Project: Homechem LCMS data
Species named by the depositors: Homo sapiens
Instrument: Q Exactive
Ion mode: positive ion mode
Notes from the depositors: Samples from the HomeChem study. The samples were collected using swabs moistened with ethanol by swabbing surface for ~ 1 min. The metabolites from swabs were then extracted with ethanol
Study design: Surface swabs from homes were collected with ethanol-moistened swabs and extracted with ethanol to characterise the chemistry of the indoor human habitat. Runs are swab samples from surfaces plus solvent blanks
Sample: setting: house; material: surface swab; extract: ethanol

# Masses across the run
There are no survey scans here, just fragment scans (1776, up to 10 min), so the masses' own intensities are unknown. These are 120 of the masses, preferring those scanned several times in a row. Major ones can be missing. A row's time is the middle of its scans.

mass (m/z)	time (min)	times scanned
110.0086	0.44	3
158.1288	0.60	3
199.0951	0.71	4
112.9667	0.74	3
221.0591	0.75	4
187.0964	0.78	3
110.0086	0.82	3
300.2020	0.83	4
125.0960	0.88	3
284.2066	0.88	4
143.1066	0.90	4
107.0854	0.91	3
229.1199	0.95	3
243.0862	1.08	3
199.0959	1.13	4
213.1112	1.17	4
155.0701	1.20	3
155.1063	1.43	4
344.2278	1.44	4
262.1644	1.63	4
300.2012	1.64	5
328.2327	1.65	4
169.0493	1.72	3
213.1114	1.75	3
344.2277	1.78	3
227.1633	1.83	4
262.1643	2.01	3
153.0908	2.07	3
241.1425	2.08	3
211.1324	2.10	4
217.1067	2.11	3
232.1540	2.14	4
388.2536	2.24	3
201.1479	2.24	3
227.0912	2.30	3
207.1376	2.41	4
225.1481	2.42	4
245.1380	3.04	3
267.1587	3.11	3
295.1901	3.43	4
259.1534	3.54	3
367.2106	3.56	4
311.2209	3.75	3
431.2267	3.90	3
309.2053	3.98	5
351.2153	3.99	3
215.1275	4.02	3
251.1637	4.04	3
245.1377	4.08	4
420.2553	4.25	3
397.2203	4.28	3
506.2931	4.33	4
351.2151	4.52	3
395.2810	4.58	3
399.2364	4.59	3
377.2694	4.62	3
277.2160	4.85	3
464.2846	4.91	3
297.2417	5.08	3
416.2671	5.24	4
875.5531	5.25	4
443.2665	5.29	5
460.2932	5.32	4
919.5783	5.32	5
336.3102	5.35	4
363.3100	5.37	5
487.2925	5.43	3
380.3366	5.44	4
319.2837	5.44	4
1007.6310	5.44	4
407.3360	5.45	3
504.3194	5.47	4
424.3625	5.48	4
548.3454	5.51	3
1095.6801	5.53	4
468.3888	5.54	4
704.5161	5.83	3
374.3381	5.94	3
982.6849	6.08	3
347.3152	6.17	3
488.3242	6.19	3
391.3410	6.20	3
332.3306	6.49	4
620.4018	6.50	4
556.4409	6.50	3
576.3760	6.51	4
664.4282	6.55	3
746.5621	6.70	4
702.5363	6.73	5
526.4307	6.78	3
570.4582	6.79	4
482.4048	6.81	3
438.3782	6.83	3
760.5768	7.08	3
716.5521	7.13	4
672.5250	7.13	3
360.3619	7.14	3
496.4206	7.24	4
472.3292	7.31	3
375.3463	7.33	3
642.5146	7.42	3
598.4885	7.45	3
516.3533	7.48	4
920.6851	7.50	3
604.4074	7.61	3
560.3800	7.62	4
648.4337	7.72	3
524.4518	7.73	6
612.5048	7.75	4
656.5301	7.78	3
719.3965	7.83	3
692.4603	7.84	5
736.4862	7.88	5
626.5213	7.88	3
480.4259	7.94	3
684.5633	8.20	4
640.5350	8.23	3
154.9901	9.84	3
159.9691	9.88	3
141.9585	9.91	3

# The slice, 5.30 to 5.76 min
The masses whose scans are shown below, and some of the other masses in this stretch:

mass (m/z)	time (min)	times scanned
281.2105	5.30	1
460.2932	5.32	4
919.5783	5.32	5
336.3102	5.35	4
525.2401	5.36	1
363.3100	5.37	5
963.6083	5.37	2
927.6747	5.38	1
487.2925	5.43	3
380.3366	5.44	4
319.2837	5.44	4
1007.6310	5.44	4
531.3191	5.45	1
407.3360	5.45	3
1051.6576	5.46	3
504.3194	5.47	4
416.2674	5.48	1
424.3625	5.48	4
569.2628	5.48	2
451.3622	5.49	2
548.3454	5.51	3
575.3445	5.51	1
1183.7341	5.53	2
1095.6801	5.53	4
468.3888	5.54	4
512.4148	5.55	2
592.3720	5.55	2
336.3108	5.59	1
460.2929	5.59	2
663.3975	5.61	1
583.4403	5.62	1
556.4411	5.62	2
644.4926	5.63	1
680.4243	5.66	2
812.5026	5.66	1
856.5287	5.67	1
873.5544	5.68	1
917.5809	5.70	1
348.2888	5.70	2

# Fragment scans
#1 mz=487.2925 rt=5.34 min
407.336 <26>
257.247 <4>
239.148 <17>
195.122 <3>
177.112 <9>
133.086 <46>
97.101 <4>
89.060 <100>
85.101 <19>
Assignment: Tentatively C12-alkyl-5-ethoxy-sulfate, CCCCCCCCCCCCOCCOCCOCCOCCOCCOS(=O)(=O)O or a related isomer (C22H46O9S, [M+H]+). Class: Organic sulfuric acids and derivatives.
Peak formulas, by exact mass: 85.101 C6H13+; 89.060 C4H9O2+; 133.086 C6H13O3+; 177.112 C8H17O4+; 239.148 C10H23O6+; 257.247 C16H33O2+; 407.336 C22H47O6+

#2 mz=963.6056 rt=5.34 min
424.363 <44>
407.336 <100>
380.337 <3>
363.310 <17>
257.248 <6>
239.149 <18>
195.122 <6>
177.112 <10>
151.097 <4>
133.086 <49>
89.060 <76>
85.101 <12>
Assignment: Low-mass fragments fit 133.086 C6H13O3+, 89.060 C4H9O2+, 85.101 C6H13+.

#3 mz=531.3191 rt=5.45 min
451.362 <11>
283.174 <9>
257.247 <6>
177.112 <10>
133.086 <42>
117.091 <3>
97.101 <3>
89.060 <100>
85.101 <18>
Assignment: Tentatively CCCCCCCCCCCCOCCOCCOCCOCCOCCOCCOS(=O)(=O)O or a related isomer (C24H50O10S, [M+H]+).
Peak formulas, by exact mass: 85.101 C6H13+; 89.060 C4H9O2+; 133.086 C6H13O3+; 177.112 C8H17O4+; 257.247 C16H33O2+; 283.174 C12H27O7+; 451.362 C24H51O7+

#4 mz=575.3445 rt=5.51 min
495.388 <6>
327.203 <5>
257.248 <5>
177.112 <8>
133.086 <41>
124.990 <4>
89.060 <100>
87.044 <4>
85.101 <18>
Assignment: Tentatively CCCCCCCCCCCCOCCOCCOCCOCCOCCOCCOCCOS(=O)(=O)O or a related isomer (C26H54O11S, [M+H]+). Class: Organic sulfuric acids and derivatives.
Peak formulas, by exact mass: 85.101 C6H13+; 89.060 C4H9O2+; 133.086 C6H13O3+; 177.112 C8H17O4+; 257.248 C16H33O2+; 495.388 C26H55O8+

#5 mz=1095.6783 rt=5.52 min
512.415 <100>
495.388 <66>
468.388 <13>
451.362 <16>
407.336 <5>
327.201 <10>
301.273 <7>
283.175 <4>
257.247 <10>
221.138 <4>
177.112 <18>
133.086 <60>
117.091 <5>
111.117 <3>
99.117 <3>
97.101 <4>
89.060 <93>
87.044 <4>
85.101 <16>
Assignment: Low-mass fragments fit 133.086 C6H13O3+, 89.060 C4H9O2+, 85.101 C6H13+.

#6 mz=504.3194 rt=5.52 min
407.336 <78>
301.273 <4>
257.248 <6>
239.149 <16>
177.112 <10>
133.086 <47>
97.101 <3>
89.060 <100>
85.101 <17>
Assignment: Appears at about the same time as scan 1, and together they fit one molecule, C22H46O9S, as [M+H]+ there and [M+NH4]+ here. [M+NH4]+ of C22H46O9S; probably C12-alkyl-5-ethoxy-sulfate, CCCCCCCCCCCCOCCOCCOCCOCCOCCOS(=O)(=O)O or a near isomer. Class: Organic sulfuric acids and derivatives.
Peak formulas, by exact mass: 85.101 C6H13+; 89.060 C4H9O2+; 133.086 C6H13O3+; 177.112 C8H17O4+; 239.149 C10H23O6+; 257.248 C16H33O2+; 407.336 C22H47O6+

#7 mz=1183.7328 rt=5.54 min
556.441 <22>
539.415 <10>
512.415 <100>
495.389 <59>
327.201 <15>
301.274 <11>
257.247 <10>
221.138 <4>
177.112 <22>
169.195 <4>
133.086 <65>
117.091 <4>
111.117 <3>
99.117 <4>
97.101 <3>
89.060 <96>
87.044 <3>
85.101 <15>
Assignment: Low-mass fragments fit 133.086 C6H13O3+, 89.060 C4H9O2+, 85.101 C6H13+.

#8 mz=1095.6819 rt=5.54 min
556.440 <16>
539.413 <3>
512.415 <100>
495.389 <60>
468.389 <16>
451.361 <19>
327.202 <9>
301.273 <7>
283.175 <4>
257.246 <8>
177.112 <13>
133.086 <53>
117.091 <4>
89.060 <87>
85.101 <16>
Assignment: Low-mass fragments fit 133.086 C6H13O3+, 89.060 C4H9O2+, 85.101 C6H13+.

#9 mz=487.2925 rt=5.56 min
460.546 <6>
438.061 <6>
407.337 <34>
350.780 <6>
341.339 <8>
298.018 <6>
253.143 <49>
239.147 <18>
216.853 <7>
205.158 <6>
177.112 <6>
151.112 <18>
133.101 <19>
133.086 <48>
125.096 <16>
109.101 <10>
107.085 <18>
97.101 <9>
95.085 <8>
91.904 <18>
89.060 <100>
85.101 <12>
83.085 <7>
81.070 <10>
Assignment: Comes out with scan 6, and together they fit one molecule, C22H46O9S, as [M+NH4]+ there and [M+H]+ here. Tentatively C12-alkyl-5-ethoxy-sulfate, CCCCCCCCCCCCOCCOCCOCCOCCOCCOS(=O)(=O)O or a related isomer (C22H46O9S, [M+H]+). This scan alone may not settle the call.
Peak formulas, by exact mass: 81.070 C6H9+; 83.085 C6H11+; 85.101 C6H13+; 89.060 C4H9O2+; 95.085 C7H11+; 97.101 C7H13+; 107.085 C8H11+; 109.101 C8H13+; 125.096 C8H13O+; 133.086 C6H13O3+; 133.101 C10H13+; 151.112 C10H15O+; 177.112 C8H17O4+; 205.158 C14H21O+; 253.143 C14H21O4+; 407.337 C22H47O6+

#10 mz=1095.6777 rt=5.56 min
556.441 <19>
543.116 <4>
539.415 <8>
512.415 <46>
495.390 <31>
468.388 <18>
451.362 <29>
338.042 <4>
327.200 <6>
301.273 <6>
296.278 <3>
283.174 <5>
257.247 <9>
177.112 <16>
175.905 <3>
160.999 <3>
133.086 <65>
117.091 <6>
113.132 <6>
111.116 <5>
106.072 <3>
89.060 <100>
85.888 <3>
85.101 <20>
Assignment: Low-mass fragments fit 133.086 C6H13O3+, 117.091 C6H13O2+, 113.132 C8H17+, 89.060 C4H9O2+, 85.101 C6H13+.

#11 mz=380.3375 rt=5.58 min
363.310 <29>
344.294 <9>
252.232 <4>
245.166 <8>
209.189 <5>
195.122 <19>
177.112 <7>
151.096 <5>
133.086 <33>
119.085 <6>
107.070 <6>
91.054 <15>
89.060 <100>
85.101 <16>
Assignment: [M+NH4]+ of C20H42O5; probably 3,6,9,12-Tetraoxatetracosan-1-ol, CCCCCCCCCCCCOCCOCCOCCOCCO or a near isomer.
Peak formulas, by exact mass: 85.101 C6H13+; 91.054 C7H7+; 107.070 C4H11O3+; 119.085 C9H11+; 151.096 C6H15O4+; 195.122 C8H19O5+; 363.310 C20H43O5+

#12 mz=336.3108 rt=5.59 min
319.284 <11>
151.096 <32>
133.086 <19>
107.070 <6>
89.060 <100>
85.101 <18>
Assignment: [M+NH4]+ of C18H38O4; probably Triethylene Glycol Monododecyl Ether, CCCCCCCCCCCCOCCOCCOCCO or a near isomer. Class: Organooxygen compounds.
Peak formulas, by exact mass: 85.101 C6H13+; 107.070 C4H11O3+; 151.096 C6H15O4+; 319.284 C18H39O4+

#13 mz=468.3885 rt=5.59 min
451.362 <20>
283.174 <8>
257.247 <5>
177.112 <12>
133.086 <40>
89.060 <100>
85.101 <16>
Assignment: Ion C24H54NO7+, likely [M+NH4]+ of C24H50O7; structure open.
Candidates for C24H50O7 [M+NH4]+, with the chance of each: Hexaethylene glycol monododecyl ether, CCCCCCCCCCCCOCCOCCOCCOCCOCCOCCO: 38%; CCCCCCCCCCC(C)OCCOCCOCCOCCOCCOCCO (in silico): 5%; other: 57%
Peak formulas, by exact mass: 85.101 C6H13+; 257.247 C16H33O2+; 283.174 C12H27O7+; 451.362 C24H51O7+

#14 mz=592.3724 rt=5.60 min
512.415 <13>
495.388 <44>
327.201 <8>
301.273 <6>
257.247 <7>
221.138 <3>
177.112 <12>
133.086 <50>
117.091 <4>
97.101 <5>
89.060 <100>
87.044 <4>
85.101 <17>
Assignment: Elutes with scan 4, and together they fit one molecule, C26H54O11S, as [M+H]+ there and [M+NH4]+ here. Tentatively CCCCCCCCCCCCOCCOCCOCCOCCOCCOCCOCCOS(=O)(=O)O or a related isomer (C26H54O11S, [M+NH4]+). Class: Organic sulfuric acids and derivatives.
Peak formulas, by exact mass: 85.101 C6H13+; 87.044 C4H7O2+; 89.060 C4H9O2+; 97.101 C7H13+; 117.091 C6H13O2+; 133.086 C6H13O3+; 177.112 C8H17O4+; 257.247 C16H33O2+; 301.273 C18H37O3+; 327.201 C14H31O8+; 495.388 C26H55O8+

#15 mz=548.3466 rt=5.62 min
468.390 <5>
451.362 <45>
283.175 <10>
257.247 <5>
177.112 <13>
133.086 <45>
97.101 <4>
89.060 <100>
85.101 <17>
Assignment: Comes out with scan 3, and the two masses fit one molecule, C24H50O10S, as [M+H]+ there and [M+NH4]+ here. Tentatively CCCCCCCCCCCCOCCOCCOCCOCCOCCOCCOS(=O)(=O)O or a related isomer (C24H50O10S, [M+NH4]+).
Peak formulas, by exact mass: 85.101 C6H13+; 89.060 C4H9O2+; 133.086 C6H13O3+; 177.112 C8H17O4+; 257.247 C16H33O2+; 283.175 C12H27O7+; 451.362 C24H51O7+

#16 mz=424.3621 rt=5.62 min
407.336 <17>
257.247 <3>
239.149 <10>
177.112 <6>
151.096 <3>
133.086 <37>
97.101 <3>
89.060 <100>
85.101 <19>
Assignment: [M+NH4]+ of C22H46O6; probably Laureth-5, CCCCCCCCCCCCOCCOCCOCCOCCOCCO or a near isomer. Class: Organooxygen compounds.
Peak formulas, by exact mass: 85.101 C6H13+; 239.149 C10H23O6+; 407.336 C22H47O6+

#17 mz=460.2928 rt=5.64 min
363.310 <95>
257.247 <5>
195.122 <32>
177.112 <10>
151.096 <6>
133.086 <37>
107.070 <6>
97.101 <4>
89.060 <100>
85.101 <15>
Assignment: [M+NH4]+ of C20H42O8S; probably CCCCCCCCCCCCOCCOCCOCCOCCOS(=O)(=O)O or a near isomer. Class: Organic sulfuric acids and derivatives.
Peak formulas, by exact mass: 85.101 C6H13+; 89.060 C4H9O2+; 107.070 C4H11O3+; 133.086 C6H13O3+; 151.096 C6H15O4+; 177.112 C8H17O4+; 195.122 C8H19O5+; 257.247 C16H33O2+; 363.310 C20H43O5+

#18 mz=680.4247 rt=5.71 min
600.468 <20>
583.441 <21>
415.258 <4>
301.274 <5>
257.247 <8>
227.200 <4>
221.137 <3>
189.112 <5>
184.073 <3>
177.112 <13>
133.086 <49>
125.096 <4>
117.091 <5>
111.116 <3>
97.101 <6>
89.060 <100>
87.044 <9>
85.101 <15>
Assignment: Best ion formula, uncertain: C30H66NO13S+.
Candidates for C30H62O13S [M+NH4]+, with the chance of each: CCCCCCCCCCCCOCCOCCOCCOCCOCCOCCOCCOCCOCCOS(=O)(=O)O: 44%; other: 56%
Peak formulas, by exact mass: 85.101 C6H13+; 87.044 C4H7O2+; 89.060 C4H9O2+; 97.101 C7H13+; 117.091 C6H13O2+; 125.096 C8H13O+; 133.086 C6H13O3+; 177.112 C8H17O4+; 189.112 C9H17O4+; 257.247 C16H33O2+; 301.274 C18H37O3+; 583.441 C30H63O10+

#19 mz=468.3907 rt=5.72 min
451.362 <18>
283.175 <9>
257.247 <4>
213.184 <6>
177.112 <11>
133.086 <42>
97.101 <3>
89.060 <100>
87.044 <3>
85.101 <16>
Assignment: Ion C24H54NO7+, likely [M+NH4]+ of C24H50O7; structure open. Class: Organooxygen compounds.
Candidates for C24H50O7 [M+NH4]+, with the chance of each: Hexaethylene glycol monododecyl ether, CCCCCCCCCCCCOCCOCCOCCOCCOCCOCCO: 38%; CCCCCCCCCCC(C)OCCOCCOCCOCCOCCOCCO (in silico): 5%; other: 57%
Peak formulas, by exact mass: 85.101 C6H13+; 213.184 C13H25O2+; 257.247 C16H33O2+; 283.175 C12H27O7+; 451.362 C24H51O7+

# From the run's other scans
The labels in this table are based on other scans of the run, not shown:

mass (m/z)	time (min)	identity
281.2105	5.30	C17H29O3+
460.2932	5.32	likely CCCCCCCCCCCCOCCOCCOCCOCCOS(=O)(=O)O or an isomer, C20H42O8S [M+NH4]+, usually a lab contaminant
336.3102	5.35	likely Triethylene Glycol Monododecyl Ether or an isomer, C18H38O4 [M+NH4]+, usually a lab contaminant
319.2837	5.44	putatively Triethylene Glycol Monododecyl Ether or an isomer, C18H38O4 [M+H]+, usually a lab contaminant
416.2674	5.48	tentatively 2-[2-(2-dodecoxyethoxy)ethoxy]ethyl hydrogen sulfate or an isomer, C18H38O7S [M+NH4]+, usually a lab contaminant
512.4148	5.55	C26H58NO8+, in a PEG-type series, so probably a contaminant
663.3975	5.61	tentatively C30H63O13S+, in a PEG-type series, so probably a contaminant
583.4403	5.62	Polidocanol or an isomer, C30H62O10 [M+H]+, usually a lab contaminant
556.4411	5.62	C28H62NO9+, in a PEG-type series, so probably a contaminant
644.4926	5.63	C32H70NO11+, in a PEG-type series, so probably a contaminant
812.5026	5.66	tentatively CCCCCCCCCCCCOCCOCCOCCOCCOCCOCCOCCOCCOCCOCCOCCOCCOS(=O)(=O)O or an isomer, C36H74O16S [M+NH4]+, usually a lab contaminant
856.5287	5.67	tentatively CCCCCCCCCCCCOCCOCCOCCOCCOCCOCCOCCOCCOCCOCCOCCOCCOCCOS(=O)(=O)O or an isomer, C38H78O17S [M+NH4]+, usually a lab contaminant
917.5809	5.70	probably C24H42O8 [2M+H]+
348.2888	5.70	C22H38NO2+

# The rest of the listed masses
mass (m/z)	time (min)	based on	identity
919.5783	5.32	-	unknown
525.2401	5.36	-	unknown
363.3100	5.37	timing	probably [M+H]+ of the molecule that gives 380.3366 (likely 3,6,9,12-Tetraoxatetracosan-1-ol or an isomer), usually a lab contaminant
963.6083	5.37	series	likely a PEG-type polymer or detergent, in a series with steps of C2H4O
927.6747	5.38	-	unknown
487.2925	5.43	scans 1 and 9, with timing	probably [M+H]+ of the molecule that gives 504.3194 (likely C12-alkyl-5-ethoxy-sulfate or an isomer), usually a lab contaminant
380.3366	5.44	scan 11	likely 3,6,9,12-Tetraoxatetracosan-1-ol or an isomer, C20H42O5 [M+NH4]+, usually a lab contaminant
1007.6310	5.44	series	likely a PEG-type polymer or detergent, in a series with steps of C2H4O
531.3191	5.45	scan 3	tentatively CCCCCCCCCCCCOCCOCCOCCOCCOCCOCCOS(=O)(=O)O or an isomer, C24H50O10S [M+H]+, usually a lab contaminant
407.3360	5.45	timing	probably [M+H]+ of the molecule that gives 424.3625 (likely Laureth-5 or an isomer), usually a lab contaminant
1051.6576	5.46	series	likely a PEG-type polymer or detergent, in a series with steps of C2H4O
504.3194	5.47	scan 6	likely C12-alkyl-5-ethoxy-sulfate or an isomer, C22H46O9S [M+NH4]+, usually a lab contaminant
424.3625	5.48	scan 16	likely Laureth-5 or an isomer, C22H46O6 [M+NH4]+, usually a lab contaminant
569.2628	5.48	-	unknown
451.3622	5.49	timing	probably [M+H]+ of the molecule that gives 468.3888 (C24H50O7), in a PEG-type series, so probably a contaminant
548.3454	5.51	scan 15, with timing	probably [M+NH4]+ of the molecule that gives 531.3191 (tentatively CCCCCCCCCCCCOCCOCCOCCOCCOCCOCCOS(=O)(=O)O or an isomer), usually a lab contaminant
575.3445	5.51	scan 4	tentatively CCCCCCCCCCCCOCCOCCOCCOCCOCCOCCOCCOS(=O)(=O)O or an isomer, C26H54O11S [M+H]+, usually a lab contaminant
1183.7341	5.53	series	likely a PEG-type polymer or detergent, in a series with steps of C2H4O
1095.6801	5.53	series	likely a PEG-type polymer or detergent, in a series with steps of C2H4O
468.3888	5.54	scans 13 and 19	probably C24H50O7 [M+NH4]+, in a PEG-type series, so probably a contaminant
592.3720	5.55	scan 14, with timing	probably [M+NH4]+ of the molecule that gives 575.3445 (tentatively CCCCCCCCCCCCOCCOCCOCCOCCOCCOCCOCCOS(=O)(=O)O or an isomer), usually a lab contaminant
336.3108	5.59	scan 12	likely Triethylene Glycol Monododecyl Ether or an isomer, C18H38O4 [M+NH4]+, usually a lab contaminant
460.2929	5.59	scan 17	likely CCCCCCCCCCCCOCCOCCOCCOCCOS(=O)(=O)O or an isomer, C20H42O8S [M+NH4]+, usually a lab contaminant
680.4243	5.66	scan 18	tentatively C30H66NO13S+, in a PEG-type series, so probably a contaminant
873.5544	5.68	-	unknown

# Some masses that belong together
- At 5.44 min, 2 masses probably come from one molecule, likely 3,6,9,12-Tetraoxatetracosan-1-ol or an isomer (C20H42O5), usually a lab contaminant: 380.3366 [M+NH4]+ and 363.3100 [M+H]+.
- At 5.45 min, 2 masses probably come from one molecule, tentatively CCCCCCCCCCCCOCCOCCOCCOCCOCCOCCOS(=O)(=O)O or an isomer (C24H50O10S), usually a lab contaminant: 531.3191 [M+H]+ and 548.3454 [M+NH4]+.
- At 5.47 min, 2 masses probably come from one molecule, likely C12-alkyl-5-ethoxy-sulfate or an isomer (C22H46O9S), usually a lab contaminant: 504.3194 [M+NH4]+ and 487.2925 [M+H]+.
- At 5.48 min, 2 masses probably come from one molecule, likely Laureth-5 or an isomer (C22H46O6), usually a lab contaminant: 424.3625 [M+NH4]+ and 407.3360 [M+H]+.
- At 5.51 min, 2 masses probably come from one molecule, tentatively CCCCCCCCCCCCOCCOCCOCCOCCOCCOCCOCCOS(=O)(=O)O or an isomer (C26H54O11S), usually a lab contaminant: 575.3445 [M+H]+ and 592.3720 [M+NH4]+.
- At 5.54 min, 2 masses probably come from one molecule, C24H50O7, in a PEG-type series, so probably a contaminant: 468.3888 [M+NH4]+ and 451.3622 [M+H]+.